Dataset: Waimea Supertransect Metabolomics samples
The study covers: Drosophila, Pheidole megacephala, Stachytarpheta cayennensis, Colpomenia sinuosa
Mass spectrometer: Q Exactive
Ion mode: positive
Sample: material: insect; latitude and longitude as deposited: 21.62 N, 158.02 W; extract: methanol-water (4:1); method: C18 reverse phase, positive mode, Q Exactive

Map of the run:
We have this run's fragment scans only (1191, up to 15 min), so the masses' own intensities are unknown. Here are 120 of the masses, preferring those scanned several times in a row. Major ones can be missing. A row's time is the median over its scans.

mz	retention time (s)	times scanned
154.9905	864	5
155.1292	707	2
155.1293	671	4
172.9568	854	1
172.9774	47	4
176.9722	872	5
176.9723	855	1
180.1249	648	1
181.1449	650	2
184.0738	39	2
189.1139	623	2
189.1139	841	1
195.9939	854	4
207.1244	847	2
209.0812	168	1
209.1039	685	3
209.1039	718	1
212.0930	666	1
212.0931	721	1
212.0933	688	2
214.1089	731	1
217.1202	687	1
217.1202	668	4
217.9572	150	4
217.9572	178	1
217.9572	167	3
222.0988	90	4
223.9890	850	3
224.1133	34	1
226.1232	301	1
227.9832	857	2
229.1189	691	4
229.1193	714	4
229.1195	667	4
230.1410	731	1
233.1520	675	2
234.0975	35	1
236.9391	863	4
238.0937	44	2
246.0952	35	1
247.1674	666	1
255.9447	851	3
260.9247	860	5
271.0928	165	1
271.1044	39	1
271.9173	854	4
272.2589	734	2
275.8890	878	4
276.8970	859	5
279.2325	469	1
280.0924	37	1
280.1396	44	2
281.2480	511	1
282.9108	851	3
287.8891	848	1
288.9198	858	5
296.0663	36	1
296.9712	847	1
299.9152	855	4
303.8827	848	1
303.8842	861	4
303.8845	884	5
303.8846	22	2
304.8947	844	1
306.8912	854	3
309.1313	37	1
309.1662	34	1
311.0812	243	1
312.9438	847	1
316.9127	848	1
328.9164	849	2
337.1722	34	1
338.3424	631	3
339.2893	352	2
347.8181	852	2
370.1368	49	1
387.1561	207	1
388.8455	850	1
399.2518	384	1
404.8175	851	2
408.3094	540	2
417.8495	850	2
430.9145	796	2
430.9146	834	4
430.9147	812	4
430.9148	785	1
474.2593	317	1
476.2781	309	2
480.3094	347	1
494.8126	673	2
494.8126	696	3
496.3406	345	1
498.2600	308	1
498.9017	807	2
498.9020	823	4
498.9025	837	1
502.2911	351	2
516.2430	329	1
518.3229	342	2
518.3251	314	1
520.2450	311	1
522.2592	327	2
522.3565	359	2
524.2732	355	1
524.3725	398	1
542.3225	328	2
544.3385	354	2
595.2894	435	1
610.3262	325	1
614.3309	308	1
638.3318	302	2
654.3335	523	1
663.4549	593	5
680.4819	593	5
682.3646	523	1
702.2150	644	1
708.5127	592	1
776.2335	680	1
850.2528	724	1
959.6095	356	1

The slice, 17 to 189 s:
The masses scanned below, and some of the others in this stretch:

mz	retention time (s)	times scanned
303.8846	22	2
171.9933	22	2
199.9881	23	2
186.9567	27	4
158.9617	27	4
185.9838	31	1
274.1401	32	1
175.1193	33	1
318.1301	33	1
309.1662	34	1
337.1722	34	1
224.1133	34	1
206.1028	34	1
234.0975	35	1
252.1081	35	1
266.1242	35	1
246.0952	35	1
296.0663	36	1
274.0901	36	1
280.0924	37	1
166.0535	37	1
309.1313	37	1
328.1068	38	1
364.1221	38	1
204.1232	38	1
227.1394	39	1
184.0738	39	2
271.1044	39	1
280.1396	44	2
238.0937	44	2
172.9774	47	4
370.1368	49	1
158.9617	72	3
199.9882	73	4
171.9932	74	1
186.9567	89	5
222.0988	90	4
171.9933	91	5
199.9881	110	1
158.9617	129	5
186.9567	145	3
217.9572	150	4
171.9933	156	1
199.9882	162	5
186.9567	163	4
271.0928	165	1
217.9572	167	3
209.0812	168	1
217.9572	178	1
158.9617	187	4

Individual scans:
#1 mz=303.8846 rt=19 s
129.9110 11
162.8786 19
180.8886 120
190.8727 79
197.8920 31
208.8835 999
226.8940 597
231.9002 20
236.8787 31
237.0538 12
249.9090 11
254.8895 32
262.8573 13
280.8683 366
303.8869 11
Likely inorganic or metal-containing ion. Estimated probability 0.80.

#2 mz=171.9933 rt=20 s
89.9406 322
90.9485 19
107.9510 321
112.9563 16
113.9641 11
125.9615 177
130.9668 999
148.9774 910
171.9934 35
Likely inorganic or metal-containing ion. Estimated probability 0.80.

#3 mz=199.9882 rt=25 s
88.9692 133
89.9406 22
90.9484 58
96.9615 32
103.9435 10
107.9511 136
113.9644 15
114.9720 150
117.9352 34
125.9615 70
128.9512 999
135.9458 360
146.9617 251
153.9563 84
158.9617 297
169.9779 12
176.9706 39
Likely inorganic or metal-containing ion. Estimated probability 0.80.

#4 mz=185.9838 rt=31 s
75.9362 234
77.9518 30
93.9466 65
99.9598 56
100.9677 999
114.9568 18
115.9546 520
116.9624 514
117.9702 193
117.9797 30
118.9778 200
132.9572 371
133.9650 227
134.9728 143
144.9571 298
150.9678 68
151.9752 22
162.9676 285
Likely inorganic or metal-containing ion. Estimated probability 0.80.

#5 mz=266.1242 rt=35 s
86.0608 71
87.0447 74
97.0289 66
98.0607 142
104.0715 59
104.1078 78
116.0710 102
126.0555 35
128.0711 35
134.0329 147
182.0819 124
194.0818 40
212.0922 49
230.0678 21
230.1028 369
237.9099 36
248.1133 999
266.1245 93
C10H20NO7+; most likely C10H19NO7 as [M+H]+. No structure assigned.

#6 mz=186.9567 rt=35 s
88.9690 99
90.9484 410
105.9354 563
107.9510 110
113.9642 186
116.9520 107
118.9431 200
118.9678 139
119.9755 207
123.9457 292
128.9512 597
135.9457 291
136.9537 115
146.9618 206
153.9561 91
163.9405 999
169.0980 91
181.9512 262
Likely inorganic or metal-containing ion. Estimated probability 0.80.

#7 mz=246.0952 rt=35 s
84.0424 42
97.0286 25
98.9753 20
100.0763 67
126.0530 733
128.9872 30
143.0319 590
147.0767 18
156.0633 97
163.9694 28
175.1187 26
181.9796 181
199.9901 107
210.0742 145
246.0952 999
C8H17NNaO6+; most likely C8H17NO6 as [M+Na]+. No structure assigned. Estimated probability 0.97. Class: Organooxygen compounds.
Fragment ions: 84.0424: C2H7NNaO+; 100.0763: C5H10NO+; 126.0530: C4H9NNaO2+; 143.0319: C4H8NaO4+; 156.0633: C5H11NNaO3+ loss of C3H6O3; 246.0952: C8H17NNaO6+ (precursor)
Ranked candidates for C8H17NO6 [M+Na]+: O=CC(NCCO)C(O)C(O)C(O)CO (in silico), p=20%; 2-(2-aminoethoxy)-3,4,5,6-tetrahydroxyhexanal, NCCOC(C=O)C(O)C(O)C(O)CO, p=6%; other, p=74%

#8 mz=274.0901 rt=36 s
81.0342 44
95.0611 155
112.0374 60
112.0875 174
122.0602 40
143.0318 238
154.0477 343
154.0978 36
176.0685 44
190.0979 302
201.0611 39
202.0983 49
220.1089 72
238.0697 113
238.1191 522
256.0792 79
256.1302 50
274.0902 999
Composition C9H17NNaO7+; not identified further.

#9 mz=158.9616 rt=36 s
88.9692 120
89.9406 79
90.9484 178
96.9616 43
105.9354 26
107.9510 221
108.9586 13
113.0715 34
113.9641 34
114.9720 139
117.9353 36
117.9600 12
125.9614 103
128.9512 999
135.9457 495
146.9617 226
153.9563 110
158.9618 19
Likely salt cluster ion. Estimated probability 0.80.

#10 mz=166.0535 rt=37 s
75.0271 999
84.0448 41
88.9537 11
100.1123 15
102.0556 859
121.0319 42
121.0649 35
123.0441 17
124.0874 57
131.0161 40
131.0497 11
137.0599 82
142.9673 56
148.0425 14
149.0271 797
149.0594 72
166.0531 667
[M+H]+ of C5H11NO3S, probably Methionine sulfoxide, C[S+]([O-])CCC(N)C(=O)O. Estimated probability 0.87.
Fragment ions: 75.0271: C3H7S+ loss of C2H5NO3; 84.0448: C4H6NO+; 102.0556: C4H8NO2+ (piece *CCC(N)C(=O)O); 121.0319: C4H9O2S+ loss of CH3NO; 131.0161: C5H7O2S+ loss of H2O + NH3; 149.0271: C5H9O3S+ loss of NH3; 166.0531: C5H12NO3S+ (precursor)
Ranked candidates for C5H11NO3S [M+H]+: Methionine sulfoxide, C[S+]([O-])CCC(N)C(=O)O, p=87%; other, p=13%

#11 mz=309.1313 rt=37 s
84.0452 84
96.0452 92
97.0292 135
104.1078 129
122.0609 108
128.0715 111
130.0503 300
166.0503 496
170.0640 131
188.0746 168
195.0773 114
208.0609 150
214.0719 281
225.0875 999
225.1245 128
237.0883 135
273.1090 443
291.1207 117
Precursor loses H2O to 291.1207. By mass alone: 130.0503 C5H8NO3+, 128.0715 C6H10NO2+, 122.0609 C7H8NO+, 104.1078 C5H14NO+, 97.0292 C5H5O2+, 96.0452 C5H6NO+, 84.0452 C4H6NO+.

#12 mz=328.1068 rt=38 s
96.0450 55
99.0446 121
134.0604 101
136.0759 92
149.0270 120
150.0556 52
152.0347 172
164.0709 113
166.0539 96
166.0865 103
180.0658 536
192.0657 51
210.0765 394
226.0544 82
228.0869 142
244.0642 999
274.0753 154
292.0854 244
C11H22NO8S+; most likely C11H21NO8S as [M+H]+. No structure assigned. Estimated probability 0.92.
Fragment ions: 96.0450: C5H6NO+; 99.0446: C5H7O2+; 134.0604: C8H8NO+; 136.0759: C8H10NO+; 149.0270: C5H9O3S+; 150.0556: C8H8NO2+; 152.0347: C7H6NO3+; 164.0709: C9H10NO2+; 166.0539: C5H12NO3S+; 166.0865: C9H12NO2+; 180.0658: C9H10NO3+; 192.0657: C10H10NO3+; 210.0765: C10H12NO4+; 226.0544: C10H12NO3S+; 274.0753: C11H16NO5S+ loss of 3 H2O
Ranked candidates for C11H21NO8S [M+H]+: CS(=O)CCC(NCC(=O)C(O)C(O)C(O)CO)C(=O)O (in silico), p=13%; other, p=87%

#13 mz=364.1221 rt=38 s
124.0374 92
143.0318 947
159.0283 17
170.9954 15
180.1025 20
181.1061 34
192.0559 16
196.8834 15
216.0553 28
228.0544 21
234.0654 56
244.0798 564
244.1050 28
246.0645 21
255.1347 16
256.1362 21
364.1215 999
C12H23NNaO10+; most likely C12H23NO10 as [M+Na]+. No structure assigned. Estimated probability 0.97.
Fragment ions: 124.0374: C4H7NNaO2+; 143.0318: C4H8NaO4+; 244.0798: C8H15NNaO6+; 364.1215: C12H23NNaO10+ (precursor)

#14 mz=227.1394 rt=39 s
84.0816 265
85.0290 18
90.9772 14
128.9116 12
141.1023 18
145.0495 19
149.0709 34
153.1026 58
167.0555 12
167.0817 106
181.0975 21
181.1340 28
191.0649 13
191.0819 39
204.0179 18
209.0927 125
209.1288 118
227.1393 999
Composition C11H19N2O3+; not identified further. Estimated probability 0.95.
Fragment ions: 84.0816: C5H10N+; 85.0290: C4H5O2+; 141.1023: C7H13N2O+ loss of C4H6O2; 149.0709: C8H9N2O+; 153.1026: C8H13N2O+ loss of C3H6O2; 167.0817: C8H11N2O2+ loss of C3H8O; 181.0975: C9H13N2O2+ loss of C2H6O; 181.1340: C10H17N2O+ loss of CH2O2; 209.1288: C11H17N2O2+ loss of H2O; 227.1393: C11H19N2O3+ (precursor)

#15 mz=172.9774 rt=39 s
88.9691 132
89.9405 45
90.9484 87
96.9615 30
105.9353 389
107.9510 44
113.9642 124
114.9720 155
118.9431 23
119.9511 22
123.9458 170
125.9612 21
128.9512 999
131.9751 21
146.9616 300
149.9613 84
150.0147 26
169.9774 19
Likely inorganic or metal-containing ion. Estimated probability 0.80.

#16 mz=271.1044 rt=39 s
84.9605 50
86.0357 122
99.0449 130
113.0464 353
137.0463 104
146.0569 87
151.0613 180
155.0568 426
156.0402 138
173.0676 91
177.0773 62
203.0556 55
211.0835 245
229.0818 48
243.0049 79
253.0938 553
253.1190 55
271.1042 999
Ion C10H15N4O5+; neutral C10H14N4O5, RDBE 6; structure open.
Fragment ions: 99.0449: C5H7O2+; 137.0463: C5H5N4O+; 146.0569: C4H8N3O3+; 151.0613: C5H11O5+; 155.0568: C5H7N4O2+; 173.0676: C5H9N4O3+ loss of C5H6O2; 211.0835: C8H11N4O3+ loss of C2H4O2; 253.0938: C10H13N4O4+ loss of H2O; 271.1042: C10H15N4O5+ (precursor)

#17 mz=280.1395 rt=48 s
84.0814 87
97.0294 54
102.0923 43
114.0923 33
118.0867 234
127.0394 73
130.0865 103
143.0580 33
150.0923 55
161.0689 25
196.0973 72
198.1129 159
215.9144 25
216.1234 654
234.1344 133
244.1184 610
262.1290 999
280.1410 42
C11H22NO7+; most likely C11H21NO7 as [M+H]+. No structure assigned. Estimated probability 0.99. Class: Carboxylic acids and derivatives.
Fragment ions: 84.0814: C5H10N+; 97.0294: C5H5O2+; 102.0923: C5H12NO+; 118.0867: C5H12NO2+; 127.0394: C6H7O3+; 130.0865: C6H12NO2+; 150.0923: C9H12NO+; 196.0973: C10H14NO3+; 198.1129: C10H16NO3+; 216.1234: C10H18NO4+ loss of CH2O2 + H2O; 234.1344: C10H20NO5+ loss of CH2O2; 244.1184: C11H18NO5+ loss of 2 H2O; 280.1410: C11H22NO7+ (precursor)
Ranked candidates for C11H21NO7 [M+H]+: N-(1-Deoxy-1-fructosyl)valine, CC(C)C(NCC1(O)OC(CO)C(O)C1O)C(=O)O, p=16%; CC(C)C(NCC(=O)C(O)C(O)C(O)CO)C(=O)O, p=8%; N-(1-deoxy-fructopyranos-1-yl)-valine betaine, CC(C)C(NCC1(O)OCC(O)C(O)C1O)C(=O)O, p=7%; other, p=69%

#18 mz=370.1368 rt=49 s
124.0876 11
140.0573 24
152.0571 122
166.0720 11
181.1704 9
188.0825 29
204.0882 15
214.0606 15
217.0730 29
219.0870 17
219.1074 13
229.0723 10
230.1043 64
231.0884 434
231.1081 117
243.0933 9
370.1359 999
Not annotated.

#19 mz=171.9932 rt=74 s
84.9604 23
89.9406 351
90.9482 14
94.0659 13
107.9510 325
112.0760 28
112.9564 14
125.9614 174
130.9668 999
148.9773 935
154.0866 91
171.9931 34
Likely inorganic or metal-containing ion. Estimated probability 0.80.

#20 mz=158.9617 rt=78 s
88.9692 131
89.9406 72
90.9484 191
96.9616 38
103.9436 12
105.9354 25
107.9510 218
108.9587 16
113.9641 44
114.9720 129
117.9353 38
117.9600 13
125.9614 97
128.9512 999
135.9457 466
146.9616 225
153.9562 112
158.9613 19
Likely salt cluster ion. Estimated probability 0.80.

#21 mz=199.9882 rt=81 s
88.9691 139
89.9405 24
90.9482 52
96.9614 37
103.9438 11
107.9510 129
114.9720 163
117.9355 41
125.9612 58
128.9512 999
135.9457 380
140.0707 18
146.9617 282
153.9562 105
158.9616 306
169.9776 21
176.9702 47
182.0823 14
Likely inorganic or metal-containing ion. Estimated probability 0.80.

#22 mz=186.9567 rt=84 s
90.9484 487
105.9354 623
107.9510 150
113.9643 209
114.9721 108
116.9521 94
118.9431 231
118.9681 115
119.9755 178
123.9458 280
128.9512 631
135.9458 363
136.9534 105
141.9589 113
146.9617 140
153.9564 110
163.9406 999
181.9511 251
Likely inorganic or metal-containing ion. Estimated probability 0.80.

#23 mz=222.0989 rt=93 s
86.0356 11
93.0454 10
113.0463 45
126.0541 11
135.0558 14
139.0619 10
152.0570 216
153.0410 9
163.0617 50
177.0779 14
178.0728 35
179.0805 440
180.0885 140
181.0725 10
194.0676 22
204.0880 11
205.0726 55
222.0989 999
[M+H]+ of C9H11N5O2, probably 6-Acetylhomopterin, CC(=O)C1=Nc2c(nc(N)[nH]c2=O)NCC1. Estimated probability 0.72.
Fragment ions: 152.0570: C5H6N5O+ loss of C4H6O; 163.0617: C7H7N4O+ loss of C2H5NO; 178.0728: C7H8N5O+ loss of C2H4O; 179.0805: C7H9N5O+•; 180.0885: C7H10N5O+ loss of C2H2O; 194.0676: C7H8N5O2+ loss of C2H4; 205.0726: C9H9N4O2+ loss of NH3; 222.0989: C9H12N5O2+ (precursor)
Ranked candidates for C9H11N5O2 [M+H]+: 6-Acetylhomopterin, CC(=O)C1=Nc2c(nc(N)[nH]c2=O)NCC1, p=72%; other, p=28%

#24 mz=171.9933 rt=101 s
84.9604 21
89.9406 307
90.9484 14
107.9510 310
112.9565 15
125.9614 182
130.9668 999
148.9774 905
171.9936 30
Likely inorganic or metal-containing ion. Estimated probability 0.80.

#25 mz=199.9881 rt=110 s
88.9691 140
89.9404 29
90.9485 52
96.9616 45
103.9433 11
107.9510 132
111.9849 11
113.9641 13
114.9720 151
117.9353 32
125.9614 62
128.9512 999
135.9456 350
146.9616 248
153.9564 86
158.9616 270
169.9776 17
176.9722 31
Likely inorganic or metal-containing ion. Estimated probability 0.80.

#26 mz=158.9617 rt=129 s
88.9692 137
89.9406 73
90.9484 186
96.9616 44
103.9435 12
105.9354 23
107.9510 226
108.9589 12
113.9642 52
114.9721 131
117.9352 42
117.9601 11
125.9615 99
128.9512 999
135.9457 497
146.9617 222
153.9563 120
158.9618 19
Likely salt cluster ion. Estimated probability 0.80.

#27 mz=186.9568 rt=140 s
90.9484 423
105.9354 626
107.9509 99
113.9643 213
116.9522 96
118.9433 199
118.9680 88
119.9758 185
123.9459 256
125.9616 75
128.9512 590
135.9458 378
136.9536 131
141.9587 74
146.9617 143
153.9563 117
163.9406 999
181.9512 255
Likely inorganic or metal-containing ion. Estimated probability 0.80.

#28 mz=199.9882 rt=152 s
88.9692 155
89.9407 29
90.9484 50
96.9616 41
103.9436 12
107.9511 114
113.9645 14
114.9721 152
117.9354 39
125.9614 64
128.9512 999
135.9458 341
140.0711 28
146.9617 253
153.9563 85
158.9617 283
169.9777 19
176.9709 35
Likely inorganic or metal-containing ion. Estimated probability 0.80.

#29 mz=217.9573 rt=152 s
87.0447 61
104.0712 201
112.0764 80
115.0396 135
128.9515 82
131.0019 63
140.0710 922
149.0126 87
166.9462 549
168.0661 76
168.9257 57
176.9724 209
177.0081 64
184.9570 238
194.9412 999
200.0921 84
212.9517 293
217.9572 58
Probably not a sample metabolite as such: iron adduct ion, FeC5H8NO3S+. Estimated probability 0.81.

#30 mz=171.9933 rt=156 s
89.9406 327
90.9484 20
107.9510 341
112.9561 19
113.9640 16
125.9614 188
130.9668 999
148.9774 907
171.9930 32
Likely inorganic or metal-containing ion. Estimated probability 0.80.

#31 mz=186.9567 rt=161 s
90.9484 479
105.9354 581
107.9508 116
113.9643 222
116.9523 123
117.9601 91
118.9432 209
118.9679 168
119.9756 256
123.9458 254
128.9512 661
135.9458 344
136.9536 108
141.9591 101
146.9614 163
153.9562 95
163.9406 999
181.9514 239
Likely inorganic or metal-containing ion. Estimated probability 0.80.

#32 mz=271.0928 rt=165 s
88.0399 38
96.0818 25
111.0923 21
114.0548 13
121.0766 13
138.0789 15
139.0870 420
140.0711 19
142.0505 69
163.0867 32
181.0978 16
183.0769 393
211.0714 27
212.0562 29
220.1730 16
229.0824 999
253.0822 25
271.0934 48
C11H15N2O6+; most likely C11H14N2O6 as [M+H]+. No structure assigned. Estimated probability 0.88. Class: Carboxylic acids and derivatives.
Fragment ions: 139.0870: C7H11N2O+; 142.0505: C6H8NO3+; 183.0769: C8H11N2O3+ loss of C3H4O3; 229.0824: C9H13N2O5+ loss of C2H2O; 271.0934: C11H15N2O6+ (precursor)

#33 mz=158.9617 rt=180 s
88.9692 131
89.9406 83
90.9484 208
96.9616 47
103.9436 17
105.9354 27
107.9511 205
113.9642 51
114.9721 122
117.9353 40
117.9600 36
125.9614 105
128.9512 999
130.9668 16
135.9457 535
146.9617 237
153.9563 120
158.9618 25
Likely salt cluster ion. Estimated probability 0.80.

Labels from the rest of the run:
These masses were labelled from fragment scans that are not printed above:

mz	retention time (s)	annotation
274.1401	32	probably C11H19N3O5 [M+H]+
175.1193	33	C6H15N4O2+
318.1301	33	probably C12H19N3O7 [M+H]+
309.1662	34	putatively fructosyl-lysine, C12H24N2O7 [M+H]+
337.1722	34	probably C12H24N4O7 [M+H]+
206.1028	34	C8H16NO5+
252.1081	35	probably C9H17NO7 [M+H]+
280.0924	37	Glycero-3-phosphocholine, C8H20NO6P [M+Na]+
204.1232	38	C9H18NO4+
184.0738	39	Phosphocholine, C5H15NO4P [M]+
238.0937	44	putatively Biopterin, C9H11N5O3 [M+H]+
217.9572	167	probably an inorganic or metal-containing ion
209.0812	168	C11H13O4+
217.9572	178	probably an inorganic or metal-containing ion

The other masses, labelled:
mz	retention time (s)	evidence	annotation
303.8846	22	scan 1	probably an inorganic or metal-containing ion
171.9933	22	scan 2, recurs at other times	probably an inorganic or metal-containing ion (perhaps background, or a peak's tail)
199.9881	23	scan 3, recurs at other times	probably an inorganic or metal-containing ion (perhaps background, or a peak's tail)
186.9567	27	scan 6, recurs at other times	probably an inorganic or metal-containing ion (perhaps background, or a peak's tail)
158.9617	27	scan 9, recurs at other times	probably a salt cluster ion (perhaps background, or a peak's tail)
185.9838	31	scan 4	probably an inorganic or metal-containing ion
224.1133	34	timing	probably [M+H]+ of the molecule that gives 246.0952 (C8H17NO6)
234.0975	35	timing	probably [M+H-H2O]+ of the molecule that gives 252.1081 (C9H17NO7)
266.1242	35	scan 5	probably C10H19NO7 [M+H]+
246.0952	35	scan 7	probably C8H17NO6 [M+Na]+
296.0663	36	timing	probably [M+K]+ of the molecule that gives 280.0924 (Glycero-3-phosphocholine)
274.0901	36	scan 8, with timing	probably [M+Na]+ of the molecule that gives 252.1081 (C9H17NO7)
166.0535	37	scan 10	likely Methionine sulfoxide, C5H11NO3S [M+H]+
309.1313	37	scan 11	not assigned
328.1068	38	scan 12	probably C11H21NO8S [M+H]+
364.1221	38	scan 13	probably C12H23NO10 [M+Na]+
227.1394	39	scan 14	C11H19N2O3+
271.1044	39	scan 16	C10H15N4O5+
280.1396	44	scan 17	probably C11H21NO7 [M+H]+
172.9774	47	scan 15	probably an inorganic or metal-containing ion
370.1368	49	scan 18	not assigned
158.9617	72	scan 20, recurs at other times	probably a salt cluster ion (perhaps background, or a peak's tail)
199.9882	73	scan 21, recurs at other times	probably an inorganic or metal-containing ion (perhaps background, or a peak's tail)
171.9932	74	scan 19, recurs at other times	probably an inorganic or metal-containing ion (perhaps background, or a peak's tail)
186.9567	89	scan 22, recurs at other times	probably an inorganic or metal-containing ion (perhaps background, or a peak's tail)
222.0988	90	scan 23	likely 6-Acetylhomopterin, C9H11N5O2 [M+H]+
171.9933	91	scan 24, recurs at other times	probably an inorganic or metal-containing ion (perhaps background, or a peak's tail)
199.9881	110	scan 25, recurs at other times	probably an inorganic or metal-containing ion (perhaps background, or a peak's tail)
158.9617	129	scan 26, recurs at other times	probably a salt cluster ion (perhaps background, or a peak's tail)
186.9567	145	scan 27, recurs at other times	probably an inorganic or metal-containing ion (perhaps background, or a peak's tail)
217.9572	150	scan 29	probably an iron adduct ion
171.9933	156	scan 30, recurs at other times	probably an inorganic or metal-containing ion (perhaps background, or a peak's tail)
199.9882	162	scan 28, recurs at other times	probably an inorganic or metal-containing ion (perhaps background, or a peak's tail)
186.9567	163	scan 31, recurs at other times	probably an inorganic or metal-containing ion (perhaps background, or a peak's tail)
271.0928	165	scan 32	probably C11H14N2O6 [M+H]+
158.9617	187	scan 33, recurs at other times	probably a salt cluster ion (perhaps background, or a peak's tail)

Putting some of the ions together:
- At 35 s, 3 masses probably come from one molecule, C9H17NO7: 252.1081 [M+H]+, 274.0901 [M+Na]+ and 234.0975 [M+H-H2O]+.
- At 35 s, 2 masses probably come from one molecule, C8H17NO6: 246.0952 [M+Na]+ and 224.1133 [M+H]+.
- At 37 s, 2 masses probably come from one molecule, Glycero-3-phosphocholine (C8H20NO6P): 280.0924 [M+Na]+ and 296.0663 [M+K]+.